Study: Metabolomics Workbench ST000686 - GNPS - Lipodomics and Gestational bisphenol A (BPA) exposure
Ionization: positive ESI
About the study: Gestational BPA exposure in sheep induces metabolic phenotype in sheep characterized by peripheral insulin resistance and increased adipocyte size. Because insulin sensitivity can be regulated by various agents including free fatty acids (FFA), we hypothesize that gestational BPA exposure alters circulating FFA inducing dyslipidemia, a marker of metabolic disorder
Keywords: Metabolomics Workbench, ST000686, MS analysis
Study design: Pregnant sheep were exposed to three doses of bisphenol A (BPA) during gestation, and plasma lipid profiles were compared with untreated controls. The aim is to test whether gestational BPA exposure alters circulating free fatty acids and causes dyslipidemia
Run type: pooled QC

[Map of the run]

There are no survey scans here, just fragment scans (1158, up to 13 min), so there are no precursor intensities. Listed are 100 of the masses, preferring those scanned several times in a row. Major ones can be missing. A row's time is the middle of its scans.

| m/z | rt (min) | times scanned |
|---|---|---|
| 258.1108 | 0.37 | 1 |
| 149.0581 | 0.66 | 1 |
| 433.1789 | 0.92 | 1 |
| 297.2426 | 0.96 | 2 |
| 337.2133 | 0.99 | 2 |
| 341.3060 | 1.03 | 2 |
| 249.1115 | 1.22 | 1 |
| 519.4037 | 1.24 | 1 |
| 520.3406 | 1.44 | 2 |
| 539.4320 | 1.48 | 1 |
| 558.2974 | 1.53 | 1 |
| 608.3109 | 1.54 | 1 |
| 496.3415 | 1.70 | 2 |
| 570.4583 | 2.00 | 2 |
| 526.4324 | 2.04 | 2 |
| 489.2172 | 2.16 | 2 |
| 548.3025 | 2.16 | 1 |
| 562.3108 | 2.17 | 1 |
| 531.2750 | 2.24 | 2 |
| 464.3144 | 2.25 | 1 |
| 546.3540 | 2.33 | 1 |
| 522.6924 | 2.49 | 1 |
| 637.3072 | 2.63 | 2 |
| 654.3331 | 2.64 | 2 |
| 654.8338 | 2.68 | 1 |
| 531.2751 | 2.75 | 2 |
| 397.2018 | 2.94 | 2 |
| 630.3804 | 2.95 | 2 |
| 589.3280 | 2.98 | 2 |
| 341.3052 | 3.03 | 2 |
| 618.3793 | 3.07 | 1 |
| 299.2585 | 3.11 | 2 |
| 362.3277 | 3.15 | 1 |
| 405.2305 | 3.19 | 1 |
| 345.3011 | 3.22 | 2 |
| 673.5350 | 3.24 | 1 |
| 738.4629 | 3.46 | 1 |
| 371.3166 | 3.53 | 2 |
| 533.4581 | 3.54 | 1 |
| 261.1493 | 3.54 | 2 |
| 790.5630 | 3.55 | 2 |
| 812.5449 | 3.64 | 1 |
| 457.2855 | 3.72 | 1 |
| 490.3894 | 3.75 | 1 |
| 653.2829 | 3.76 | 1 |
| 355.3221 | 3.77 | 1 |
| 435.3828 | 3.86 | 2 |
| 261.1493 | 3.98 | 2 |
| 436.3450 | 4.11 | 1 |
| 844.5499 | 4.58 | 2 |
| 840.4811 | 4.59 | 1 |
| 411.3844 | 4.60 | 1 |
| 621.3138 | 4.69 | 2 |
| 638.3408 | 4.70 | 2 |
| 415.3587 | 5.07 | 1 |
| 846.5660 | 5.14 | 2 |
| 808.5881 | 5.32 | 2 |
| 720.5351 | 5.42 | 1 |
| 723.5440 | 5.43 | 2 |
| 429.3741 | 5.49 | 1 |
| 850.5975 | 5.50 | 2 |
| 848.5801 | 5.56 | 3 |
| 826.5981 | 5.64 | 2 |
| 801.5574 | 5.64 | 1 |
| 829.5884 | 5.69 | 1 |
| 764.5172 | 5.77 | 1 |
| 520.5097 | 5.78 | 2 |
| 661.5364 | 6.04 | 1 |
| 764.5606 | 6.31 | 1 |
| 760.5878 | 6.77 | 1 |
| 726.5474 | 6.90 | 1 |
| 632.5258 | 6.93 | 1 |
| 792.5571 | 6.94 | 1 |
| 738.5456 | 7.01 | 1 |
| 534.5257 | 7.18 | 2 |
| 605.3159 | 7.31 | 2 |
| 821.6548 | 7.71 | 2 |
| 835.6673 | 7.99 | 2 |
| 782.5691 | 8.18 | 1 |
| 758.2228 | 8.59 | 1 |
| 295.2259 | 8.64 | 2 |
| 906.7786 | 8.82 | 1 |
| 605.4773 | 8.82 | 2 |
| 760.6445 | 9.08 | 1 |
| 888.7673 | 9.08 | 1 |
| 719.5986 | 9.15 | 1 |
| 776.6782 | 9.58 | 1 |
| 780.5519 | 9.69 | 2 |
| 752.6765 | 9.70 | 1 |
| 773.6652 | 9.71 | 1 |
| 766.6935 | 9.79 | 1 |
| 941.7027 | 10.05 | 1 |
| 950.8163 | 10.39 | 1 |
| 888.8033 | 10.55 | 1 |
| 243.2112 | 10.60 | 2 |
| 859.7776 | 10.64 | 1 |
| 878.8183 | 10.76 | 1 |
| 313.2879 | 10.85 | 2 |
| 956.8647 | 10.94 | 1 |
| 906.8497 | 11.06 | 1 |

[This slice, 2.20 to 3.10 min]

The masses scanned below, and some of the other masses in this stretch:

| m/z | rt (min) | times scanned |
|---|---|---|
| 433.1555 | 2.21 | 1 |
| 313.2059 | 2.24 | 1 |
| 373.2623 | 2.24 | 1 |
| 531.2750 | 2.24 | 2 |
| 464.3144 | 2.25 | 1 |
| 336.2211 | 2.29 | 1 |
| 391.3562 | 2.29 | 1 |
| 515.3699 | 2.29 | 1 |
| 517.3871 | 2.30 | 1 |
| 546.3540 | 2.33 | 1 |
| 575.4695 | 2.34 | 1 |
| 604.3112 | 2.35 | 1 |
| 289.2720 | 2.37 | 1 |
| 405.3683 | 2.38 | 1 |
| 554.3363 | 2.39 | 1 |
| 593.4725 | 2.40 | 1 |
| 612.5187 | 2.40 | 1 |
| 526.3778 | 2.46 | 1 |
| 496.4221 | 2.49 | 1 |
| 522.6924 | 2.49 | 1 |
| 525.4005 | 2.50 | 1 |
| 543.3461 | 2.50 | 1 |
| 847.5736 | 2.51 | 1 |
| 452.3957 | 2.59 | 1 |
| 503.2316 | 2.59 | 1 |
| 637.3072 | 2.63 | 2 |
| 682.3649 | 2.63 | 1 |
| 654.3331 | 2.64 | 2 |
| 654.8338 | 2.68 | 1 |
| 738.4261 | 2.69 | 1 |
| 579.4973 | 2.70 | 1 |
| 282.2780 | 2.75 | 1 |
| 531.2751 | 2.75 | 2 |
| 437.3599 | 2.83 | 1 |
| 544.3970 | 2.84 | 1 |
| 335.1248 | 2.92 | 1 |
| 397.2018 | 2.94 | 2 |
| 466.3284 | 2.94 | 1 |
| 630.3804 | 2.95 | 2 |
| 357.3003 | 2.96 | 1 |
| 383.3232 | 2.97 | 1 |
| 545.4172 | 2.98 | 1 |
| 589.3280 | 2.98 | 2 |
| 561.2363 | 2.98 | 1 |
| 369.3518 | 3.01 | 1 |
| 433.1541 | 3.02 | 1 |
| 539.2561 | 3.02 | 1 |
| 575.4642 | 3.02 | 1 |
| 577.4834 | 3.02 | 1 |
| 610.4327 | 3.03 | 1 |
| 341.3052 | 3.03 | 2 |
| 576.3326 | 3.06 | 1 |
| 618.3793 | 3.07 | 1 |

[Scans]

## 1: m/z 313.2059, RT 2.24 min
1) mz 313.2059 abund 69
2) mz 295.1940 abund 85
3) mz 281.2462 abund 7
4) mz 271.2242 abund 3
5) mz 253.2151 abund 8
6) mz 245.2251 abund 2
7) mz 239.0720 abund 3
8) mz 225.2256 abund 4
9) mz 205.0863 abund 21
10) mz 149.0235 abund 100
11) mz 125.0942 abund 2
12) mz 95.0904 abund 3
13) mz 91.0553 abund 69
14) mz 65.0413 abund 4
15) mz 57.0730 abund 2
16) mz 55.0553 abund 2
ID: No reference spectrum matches. Formula: undetermined. Mass differences fit H2O to 295.1940. By mass alone: 91.0553 C7H7+. Possible markers: 91.0553 (benzyl or tropylium).

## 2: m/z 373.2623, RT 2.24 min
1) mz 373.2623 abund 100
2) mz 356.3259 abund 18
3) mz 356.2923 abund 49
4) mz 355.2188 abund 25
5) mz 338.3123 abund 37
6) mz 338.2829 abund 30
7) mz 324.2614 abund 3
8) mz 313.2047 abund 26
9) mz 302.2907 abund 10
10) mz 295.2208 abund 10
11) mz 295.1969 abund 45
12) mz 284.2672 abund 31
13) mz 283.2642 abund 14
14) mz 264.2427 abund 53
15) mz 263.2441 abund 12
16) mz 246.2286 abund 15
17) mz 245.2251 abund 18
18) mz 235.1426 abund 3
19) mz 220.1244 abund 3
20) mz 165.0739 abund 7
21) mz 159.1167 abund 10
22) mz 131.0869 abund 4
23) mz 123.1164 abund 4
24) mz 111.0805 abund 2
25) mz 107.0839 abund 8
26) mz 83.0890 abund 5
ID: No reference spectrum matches. Formula: undetermined. By mass alone: 159.1167 C12H15+, 123.1164 C9H15+.

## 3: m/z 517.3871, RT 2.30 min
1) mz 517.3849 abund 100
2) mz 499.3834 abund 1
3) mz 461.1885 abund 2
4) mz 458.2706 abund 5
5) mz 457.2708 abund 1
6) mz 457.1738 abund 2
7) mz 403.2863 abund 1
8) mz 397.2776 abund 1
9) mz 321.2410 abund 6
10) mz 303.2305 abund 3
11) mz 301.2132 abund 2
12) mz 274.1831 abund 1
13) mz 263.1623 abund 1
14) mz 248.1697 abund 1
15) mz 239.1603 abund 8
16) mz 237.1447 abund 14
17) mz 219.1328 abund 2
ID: Best ion formula, uncertain: C30H54NaO5+.
Peak assignments: 517.3849: C30H54NaO5+ precursor; 301.2132: C18H30NaO2+; 239.1603: C12H24NaO3+; 237.1447: C12H22NaO3+

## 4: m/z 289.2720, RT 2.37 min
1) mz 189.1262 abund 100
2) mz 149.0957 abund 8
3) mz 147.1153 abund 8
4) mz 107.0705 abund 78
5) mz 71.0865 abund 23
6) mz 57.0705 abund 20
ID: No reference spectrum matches. Formula: undetermined. By mass alone: 107.0705 C4H11O3+, 71.0865 C5H11+, 57.0705 C4H9+.

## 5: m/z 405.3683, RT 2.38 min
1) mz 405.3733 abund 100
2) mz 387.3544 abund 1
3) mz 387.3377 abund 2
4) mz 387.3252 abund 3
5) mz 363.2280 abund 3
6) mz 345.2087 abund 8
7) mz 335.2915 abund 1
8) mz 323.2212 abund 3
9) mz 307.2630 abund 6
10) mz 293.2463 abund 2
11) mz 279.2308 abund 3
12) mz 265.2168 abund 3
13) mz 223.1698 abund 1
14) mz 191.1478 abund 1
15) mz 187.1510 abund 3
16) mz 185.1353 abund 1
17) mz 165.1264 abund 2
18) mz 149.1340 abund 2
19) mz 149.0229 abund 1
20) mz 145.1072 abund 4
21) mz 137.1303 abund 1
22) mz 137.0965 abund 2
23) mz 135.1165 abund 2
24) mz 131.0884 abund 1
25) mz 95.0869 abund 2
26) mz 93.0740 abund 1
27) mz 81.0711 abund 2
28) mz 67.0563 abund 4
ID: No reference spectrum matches. Formula: undetermined. By mass alone: 135.1165 C10H15+, 81.0711 C6H9+.

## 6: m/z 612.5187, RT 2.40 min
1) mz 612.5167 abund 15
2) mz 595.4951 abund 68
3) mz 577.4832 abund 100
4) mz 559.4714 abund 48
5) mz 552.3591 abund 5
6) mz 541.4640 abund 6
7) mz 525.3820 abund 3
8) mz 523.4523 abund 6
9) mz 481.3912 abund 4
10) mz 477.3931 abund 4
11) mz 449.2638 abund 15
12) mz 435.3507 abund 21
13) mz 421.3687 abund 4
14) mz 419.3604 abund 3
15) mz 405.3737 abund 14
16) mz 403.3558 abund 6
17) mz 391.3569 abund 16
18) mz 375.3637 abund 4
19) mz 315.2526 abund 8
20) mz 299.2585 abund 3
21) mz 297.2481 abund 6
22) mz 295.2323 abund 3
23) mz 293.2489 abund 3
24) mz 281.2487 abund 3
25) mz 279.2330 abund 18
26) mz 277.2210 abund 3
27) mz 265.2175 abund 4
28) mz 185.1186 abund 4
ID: Likely formula C36H66O6 ([M+NH4]+, ion C36H70NO6+).
Peak assignments: 612.5167: C36H70NO6+ precursor; 595.4951: C36H67O6+; 577.4832: C36H65O5+; 559.4714: C36H63O4+; 541.4640: C36H61O3+; 523.4523: C36H59O2+; 405.3737: C27H49O2+; 391.3569: C26H47O2+; 375.3637: C26H47O+; 315.2526: C18H35O4+; 279.2330: C18H31O2+

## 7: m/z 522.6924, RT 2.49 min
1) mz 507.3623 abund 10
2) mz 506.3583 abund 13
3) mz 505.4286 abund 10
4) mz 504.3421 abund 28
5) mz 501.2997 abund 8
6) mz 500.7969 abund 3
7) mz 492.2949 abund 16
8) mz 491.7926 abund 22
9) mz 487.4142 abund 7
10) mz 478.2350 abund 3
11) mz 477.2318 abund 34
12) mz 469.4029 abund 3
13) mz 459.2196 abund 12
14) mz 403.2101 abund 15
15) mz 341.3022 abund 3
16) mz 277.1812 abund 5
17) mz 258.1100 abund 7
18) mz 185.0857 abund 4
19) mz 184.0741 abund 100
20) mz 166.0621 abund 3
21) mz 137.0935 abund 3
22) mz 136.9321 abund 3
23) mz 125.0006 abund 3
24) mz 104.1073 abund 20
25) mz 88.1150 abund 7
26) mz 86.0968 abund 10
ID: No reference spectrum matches. Formula: undetermined. By mass alone: 104.1073 C5H14NO+, 86.0968 C5H12N+. Possible markers: 104.1073 (choline).

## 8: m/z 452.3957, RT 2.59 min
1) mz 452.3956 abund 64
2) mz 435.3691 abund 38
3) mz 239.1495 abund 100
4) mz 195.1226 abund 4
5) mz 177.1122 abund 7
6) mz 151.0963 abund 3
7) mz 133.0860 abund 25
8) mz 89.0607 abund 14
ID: Likely formula C24H50O6 ([M+NH4]+, ion C24H54NO6+). Likely class: Organooxygen compounds.
Chance of each structure for C24H50O6 [M+NH4]+: CCCCCCCCCCCCCCOCCOCCOCCOCCOCCO 0.43; CCCCCCCCCCCCC(C)OCCOCCOCCOCCOCCO (in silico) 0.05; something else 0.52
Peak assignments: 452.3956: C24H54NO6+ precursor; 435.3691: C24H51O6+; 239.1495: C10H23O6+

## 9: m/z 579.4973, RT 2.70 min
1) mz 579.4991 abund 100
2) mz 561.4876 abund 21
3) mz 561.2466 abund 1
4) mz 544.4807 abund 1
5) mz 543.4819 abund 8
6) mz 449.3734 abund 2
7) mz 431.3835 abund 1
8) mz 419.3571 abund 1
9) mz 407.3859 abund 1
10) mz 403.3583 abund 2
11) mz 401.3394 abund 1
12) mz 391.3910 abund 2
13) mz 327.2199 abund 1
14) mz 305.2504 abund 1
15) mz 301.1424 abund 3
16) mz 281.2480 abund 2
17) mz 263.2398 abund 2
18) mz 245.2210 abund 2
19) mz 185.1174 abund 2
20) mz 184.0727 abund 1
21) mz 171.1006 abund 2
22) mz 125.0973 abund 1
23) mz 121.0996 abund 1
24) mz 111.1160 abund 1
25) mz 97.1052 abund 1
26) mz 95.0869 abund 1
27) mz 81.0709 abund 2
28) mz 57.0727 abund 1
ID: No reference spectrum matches. Formula: undetermined. Mass differences fit H2O to 561.4876. By mass alone: 125.0973 C8H13O+, 111.1160 C8H15+, 81.0709 C6H9+.

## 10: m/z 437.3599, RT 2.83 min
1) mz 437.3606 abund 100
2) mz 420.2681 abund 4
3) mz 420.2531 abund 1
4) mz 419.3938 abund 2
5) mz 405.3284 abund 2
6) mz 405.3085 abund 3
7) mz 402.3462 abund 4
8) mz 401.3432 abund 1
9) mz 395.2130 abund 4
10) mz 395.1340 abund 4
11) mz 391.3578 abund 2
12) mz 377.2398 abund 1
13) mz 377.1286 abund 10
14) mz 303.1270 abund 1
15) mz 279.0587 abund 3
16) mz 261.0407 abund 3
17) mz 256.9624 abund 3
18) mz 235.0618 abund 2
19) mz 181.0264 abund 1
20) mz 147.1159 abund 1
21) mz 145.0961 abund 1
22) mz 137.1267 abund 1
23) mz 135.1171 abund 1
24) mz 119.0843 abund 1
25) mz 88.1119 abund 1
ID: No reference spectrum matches. Formula: undetermined. By mass alone: 135.1171 C10H15+, 88.1119 C5H14N+.

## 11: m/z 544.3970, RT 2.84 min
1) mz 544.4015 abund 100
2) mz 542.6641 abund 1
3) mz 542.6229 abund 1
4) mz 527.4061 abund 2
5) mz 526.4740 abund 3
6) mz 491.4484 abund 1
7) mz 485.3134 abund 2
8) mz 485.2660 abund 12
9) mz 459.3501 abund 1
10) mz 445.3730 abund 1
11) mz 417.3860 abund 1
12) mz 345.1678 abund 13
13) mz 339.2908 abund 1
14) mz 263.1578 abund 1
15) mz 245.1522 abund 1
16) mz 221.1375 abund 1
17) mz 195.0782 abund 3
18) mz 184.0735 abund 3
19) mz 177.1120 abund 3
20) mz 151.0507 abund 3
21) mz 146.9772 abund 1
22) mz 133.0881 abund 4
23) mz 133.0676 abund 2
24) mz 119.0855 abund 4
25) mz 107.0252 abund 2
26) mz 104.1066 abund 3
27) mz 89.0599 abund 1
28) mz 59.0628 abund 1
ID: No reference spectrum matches. Formula: undetermined. By mass alone: 119.0855 C9H11+, 104.1066 C5H14NO+, 89.0599 C4H9O2+. Possible markers: 104.1066 (choline).

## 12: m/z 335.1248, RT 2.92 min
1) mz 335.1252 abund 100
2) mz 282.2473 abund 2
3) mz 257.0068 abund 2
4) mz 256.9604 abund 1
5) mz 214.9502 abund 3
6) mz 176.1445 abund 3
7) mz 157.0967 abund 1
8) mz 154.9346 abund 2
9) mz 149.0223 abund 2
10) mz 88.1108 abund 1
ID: Ion formula C19H20NaO4+; adduct and structure open. This ion alone may not settle the call.

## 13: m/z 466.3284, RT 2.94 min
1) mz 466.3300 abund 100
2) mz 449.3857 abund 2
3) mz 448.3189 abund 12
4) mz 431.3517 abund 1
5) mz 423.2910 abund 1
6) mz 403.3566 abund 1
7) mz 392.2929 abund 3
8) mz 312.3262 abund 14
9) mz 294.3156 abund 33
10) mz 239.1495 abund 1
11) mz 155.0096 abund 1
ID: Likely formula C23H48NO6P ([M+H]+, ion C23H49NO6P+). Likely class: Glycerophospholipids.
Peak assignments: 466.3300: C23H49NO6P+ precursor; 448.3189: C23H47NO5P+; 392.2929: C20H43NO4P+; 312.3262: C20H42NO+; 294.3156: C20H40N+

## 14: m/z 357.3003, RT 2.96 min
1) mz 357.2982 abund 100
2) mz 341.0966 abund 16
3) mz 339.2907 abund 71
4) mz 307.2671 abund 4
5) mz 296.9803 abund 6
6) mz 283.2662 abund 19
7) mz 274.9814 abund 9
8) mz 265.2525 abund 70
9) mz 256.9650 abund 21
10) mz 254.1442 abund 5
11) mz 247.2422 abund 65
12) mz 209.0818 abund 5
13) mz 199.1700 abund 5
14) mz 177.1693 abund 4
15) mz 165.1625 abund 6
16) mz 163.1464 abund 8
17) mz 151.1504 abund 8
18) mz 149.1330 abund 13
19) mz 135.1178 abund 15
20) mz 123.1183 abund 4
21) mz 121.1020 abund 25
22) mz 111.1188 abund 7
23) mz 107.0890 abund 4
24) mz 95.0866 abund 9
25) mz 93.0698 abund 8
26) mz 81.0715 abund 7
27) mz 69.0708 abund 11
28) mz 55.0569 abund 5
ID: Tentative: MG 18:1 (C21H40O4, [M+H]+). Belongs to monoacylglycerol.
Peak assignments: 357.2982: C21H41O4+ precursor; 339.2907: C21H39O3+; 265.2525: C18H33O+; 247.2422: C18H31+; 149.1330: C11H17+; 135.1178: C10H15+; 121.1020: C9H13+; 95.0866: C7H11+; 93.0698: C7H9+; 69.0708: C5H9+

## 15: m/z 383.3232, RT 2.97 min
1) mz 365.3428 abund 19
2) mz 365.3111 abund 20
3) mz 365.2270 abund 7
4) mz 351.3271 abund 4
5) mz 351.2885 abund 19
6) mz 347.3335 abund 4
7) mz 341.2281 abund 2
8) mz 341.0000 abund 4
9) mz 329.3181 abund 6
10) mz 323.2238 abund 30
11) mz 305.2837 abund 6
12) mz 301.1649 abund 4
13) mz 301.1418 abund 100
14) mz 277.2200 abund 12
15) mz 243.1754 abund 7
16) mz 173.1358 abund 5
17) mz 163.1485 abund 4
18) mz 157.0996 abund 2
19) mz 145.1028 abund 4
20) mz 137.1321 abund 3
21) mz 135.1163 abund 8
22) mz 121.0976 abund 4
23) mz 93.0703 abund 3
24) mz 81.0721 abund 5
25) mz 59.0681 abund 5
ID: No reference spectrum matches. Formula: undetermined. Mass differences fit H2O to 365.3111. By mass alone: 135.1163 C10H15+.

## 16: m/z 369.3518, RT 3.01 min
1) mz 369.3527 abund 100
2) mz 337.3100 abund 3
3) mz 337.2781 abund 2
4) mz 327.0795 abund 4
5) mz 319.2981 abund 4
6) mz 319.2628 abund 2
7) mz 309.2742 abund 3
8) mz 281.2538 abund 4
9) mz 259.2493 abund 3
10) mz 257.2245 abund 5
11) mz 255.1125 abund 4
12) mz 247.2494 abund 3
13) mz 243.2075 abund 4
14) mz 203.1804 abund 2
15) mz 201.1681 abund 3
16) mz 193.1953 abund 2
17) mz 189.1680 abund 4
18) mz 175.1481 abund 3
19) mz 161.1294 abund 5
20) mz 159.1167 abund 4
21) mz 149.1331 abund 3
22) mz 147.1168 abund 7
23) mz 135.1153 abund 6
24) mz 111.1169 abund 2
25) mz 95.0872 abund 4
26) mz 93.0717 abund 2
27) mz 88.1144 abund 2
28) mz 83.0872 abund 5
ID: Ion formula C27H45+; adduct and structure open.

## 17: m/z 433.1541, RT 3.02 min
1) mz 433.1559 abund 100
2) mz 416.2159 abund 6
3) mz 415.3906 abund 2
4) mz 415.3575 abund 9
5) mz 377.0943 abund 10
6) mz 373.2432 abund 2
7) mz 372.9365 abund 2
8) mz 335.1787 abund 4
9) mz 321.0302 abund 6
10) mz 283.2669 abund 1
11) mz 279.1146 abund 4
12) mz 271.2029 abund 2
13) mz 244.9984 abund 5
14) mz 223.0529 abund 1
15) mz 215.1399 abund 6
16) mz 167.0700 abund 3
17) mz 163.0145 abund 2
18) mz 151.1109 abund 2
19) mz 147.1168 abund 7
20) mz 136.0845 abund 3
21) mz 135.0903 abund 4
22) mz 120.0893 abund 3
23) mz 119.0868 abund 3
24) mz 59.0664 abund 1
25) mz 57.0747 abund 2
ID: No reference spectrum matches. Formula: undetermined. Mass differences fit H3PO4 to 335.1787. By mass alone: 147.1168 C11H15+.

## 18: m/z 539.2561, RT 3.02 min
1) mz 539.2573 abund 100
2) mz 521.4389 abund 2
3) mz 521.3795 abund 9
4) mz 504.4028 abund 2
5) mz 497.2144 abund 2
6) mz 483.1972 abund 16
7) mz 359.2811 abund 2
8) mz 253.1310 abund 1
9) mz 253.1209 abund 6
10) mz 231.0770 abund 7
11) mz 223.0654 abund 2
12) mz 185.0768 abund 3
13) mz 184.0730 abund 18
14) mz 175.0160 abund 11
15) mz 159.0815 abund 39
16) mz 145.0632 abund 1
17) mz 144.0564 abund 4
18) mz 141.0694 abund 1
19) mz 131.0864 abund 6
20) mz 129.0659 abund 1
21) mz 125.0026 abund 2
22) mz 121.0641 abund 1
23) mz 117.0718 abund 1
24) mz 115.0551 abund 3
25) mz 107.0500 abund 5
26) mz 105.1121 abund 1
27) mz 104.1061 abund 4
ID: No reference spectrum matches. Formula: undetermined. By mass alone: 131.0864 C10H11+, 115.0551 C9H7+, 107.0500 C7H7O+, 104.1061 C5H14NO+.

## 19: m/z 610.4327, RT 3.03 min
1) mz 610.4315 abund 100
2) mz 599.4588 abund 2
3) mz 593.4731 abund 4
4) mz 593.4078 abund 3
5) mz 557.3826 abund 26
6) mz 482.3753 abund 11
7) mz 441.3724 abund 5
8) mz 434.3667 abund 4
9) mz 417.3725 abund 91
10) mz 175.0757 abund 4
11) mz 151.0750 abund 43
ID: Likely formula C34H56O8 ([M+NH4]+, ion C34H60NO8+). Likely class: Prenol lipids.
Chance of each structure for C34H56O8 [M+NH4]+: Cc1c(OC2OC(C(=O)O)C(O)C(O)C2O)cc2c(c1C)OC(C)(CCCC(C)CCCC(C)CCCC(C)C)CC2 (in silico) 0.19; something else 0.81
Peak assignments: 610.4315: C34H60NO8+ precursor; 557.3826: C34H53O6+; 482.3753: C32H50O3+•; 441.3724: C30H49O2+; 417.3725: C28H49O2+; 175.0757: C11H11O2+; 151.0750: C9H11O2+

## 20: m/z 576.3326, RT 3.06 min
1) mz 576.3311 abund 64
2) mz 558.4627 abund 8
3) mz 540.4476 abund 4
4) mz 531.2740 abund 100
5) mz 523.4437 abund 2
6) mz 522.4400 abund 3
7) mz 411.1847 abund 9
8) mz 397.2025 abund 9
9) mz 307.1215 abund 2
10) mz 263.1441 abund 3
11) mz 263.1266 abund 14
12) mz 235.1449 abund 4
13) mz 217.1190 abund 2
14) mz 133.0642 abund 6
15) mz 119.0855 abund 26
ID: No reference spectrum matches. Formula: undetermined. Mass differences fit C2H7N to 531.2740. By mass alone: 119.0855 C9H11+.

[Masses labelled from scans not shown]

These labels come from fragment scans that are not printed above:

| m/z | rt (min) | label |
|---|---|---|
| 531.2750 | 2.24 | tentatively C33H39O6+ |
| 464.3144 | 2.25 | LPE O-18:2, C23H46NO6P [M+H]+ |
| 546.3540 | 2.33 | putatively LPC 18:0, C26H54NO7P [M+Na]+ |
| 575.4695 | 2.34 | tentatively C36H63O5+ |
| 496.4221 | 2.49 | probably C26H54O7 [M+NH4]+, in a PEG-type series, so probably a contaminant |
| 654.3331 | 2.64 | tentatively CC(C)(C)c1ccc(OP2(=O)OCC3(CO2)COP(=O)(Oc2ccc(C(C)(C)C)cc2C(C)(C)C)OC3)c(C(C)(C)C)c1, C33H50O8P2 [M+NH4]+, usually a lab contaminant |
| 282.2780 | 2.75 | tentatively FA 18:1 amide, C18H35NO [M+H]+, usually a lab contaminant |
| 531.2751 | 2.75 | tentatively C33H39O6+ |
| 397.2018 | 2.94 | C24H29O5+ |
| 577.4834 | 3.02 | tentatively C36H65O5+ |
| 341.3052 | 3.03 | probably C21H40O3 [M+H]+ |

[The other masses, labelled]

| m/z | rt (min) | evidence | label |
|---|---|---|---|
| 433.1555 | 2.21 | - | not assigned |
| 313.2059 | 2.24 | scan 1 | not assigned |
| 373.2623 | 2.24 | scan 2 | not assigned |
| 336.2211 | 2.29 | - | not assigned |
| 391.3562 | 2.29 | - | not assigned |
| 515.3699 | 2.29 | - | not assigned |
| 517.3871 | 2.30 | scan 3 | tentatively C30H54NaO5+ |
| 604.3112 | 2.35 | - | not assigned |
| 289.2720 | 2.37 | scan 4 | not assigned |
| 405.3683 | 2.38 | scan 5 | not assigned |
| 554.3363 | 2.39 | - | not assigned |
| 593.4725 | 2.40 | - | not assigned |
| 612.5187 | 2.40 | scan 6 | probably C36H66O6 [M+NH4]+ |
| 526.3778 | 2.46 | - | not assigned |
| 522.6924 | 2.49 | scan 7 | not assigned |
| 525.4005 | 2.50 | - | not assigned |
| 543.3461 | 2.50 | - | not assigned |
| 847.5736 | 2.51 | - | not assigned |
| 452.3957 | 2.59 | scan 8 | probably C24H50O6 [M+NH4]+, in a PEG-type series, so probably a contaminant |
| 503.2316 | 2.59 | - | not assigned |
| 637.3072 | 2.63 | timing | probably [M+H]+ of the molecule that gives 654.3331 (C33H50O8P2), usually a lab contaminant |
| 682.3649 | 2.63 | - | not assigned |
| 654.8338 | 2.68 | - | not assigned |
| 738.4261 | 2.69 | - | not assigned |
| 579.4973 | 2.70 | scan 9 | not assigned |
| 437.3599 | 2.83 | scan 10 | not assigned |
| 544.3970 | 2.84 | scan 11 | not assigned |
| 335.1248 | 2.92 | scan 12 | probably C19H20NaO4+ |
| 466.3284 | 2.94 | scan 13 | probably C23H48NO6P [M+H]+ |
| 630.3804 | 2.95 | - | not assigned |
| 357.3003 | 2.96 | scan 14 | tentatively MG 18:1 or an isomer, C21H40O4 [M+H]+ |
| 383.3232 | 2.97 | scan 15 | not assigned |
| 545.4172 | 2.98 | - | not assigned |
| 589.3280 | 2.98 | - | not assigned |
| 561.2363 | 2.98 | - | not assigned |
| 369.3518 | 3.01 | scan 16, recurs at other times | probably C27H45+ (perhaps background, or a peak's tail) |
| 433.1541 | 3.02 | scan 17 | not assigned |
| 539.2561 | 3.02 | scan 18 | not assigned |
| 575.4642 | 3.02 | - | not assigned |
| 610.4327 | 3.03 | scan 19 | probably C34H56O8 [M+NH4]+ |
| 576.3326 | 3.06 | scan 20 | not assigned |
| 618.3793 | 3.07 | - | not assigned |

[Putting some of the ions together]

- At 2.64 min, 2 masses probably come from one molecule, tentatively CC(C)(C)c1ccc(OP2(=O)OCC3(CO2)COP(=O)(Oc2ccc(C(C)(C)C)cc2C(C)(C)C)OC3)c(C(C)(C)C)c1 (C33H50O8P2), usually a lab contaminant: 654.3331 [M+NH4]+ and 637.3072 [M+H]+.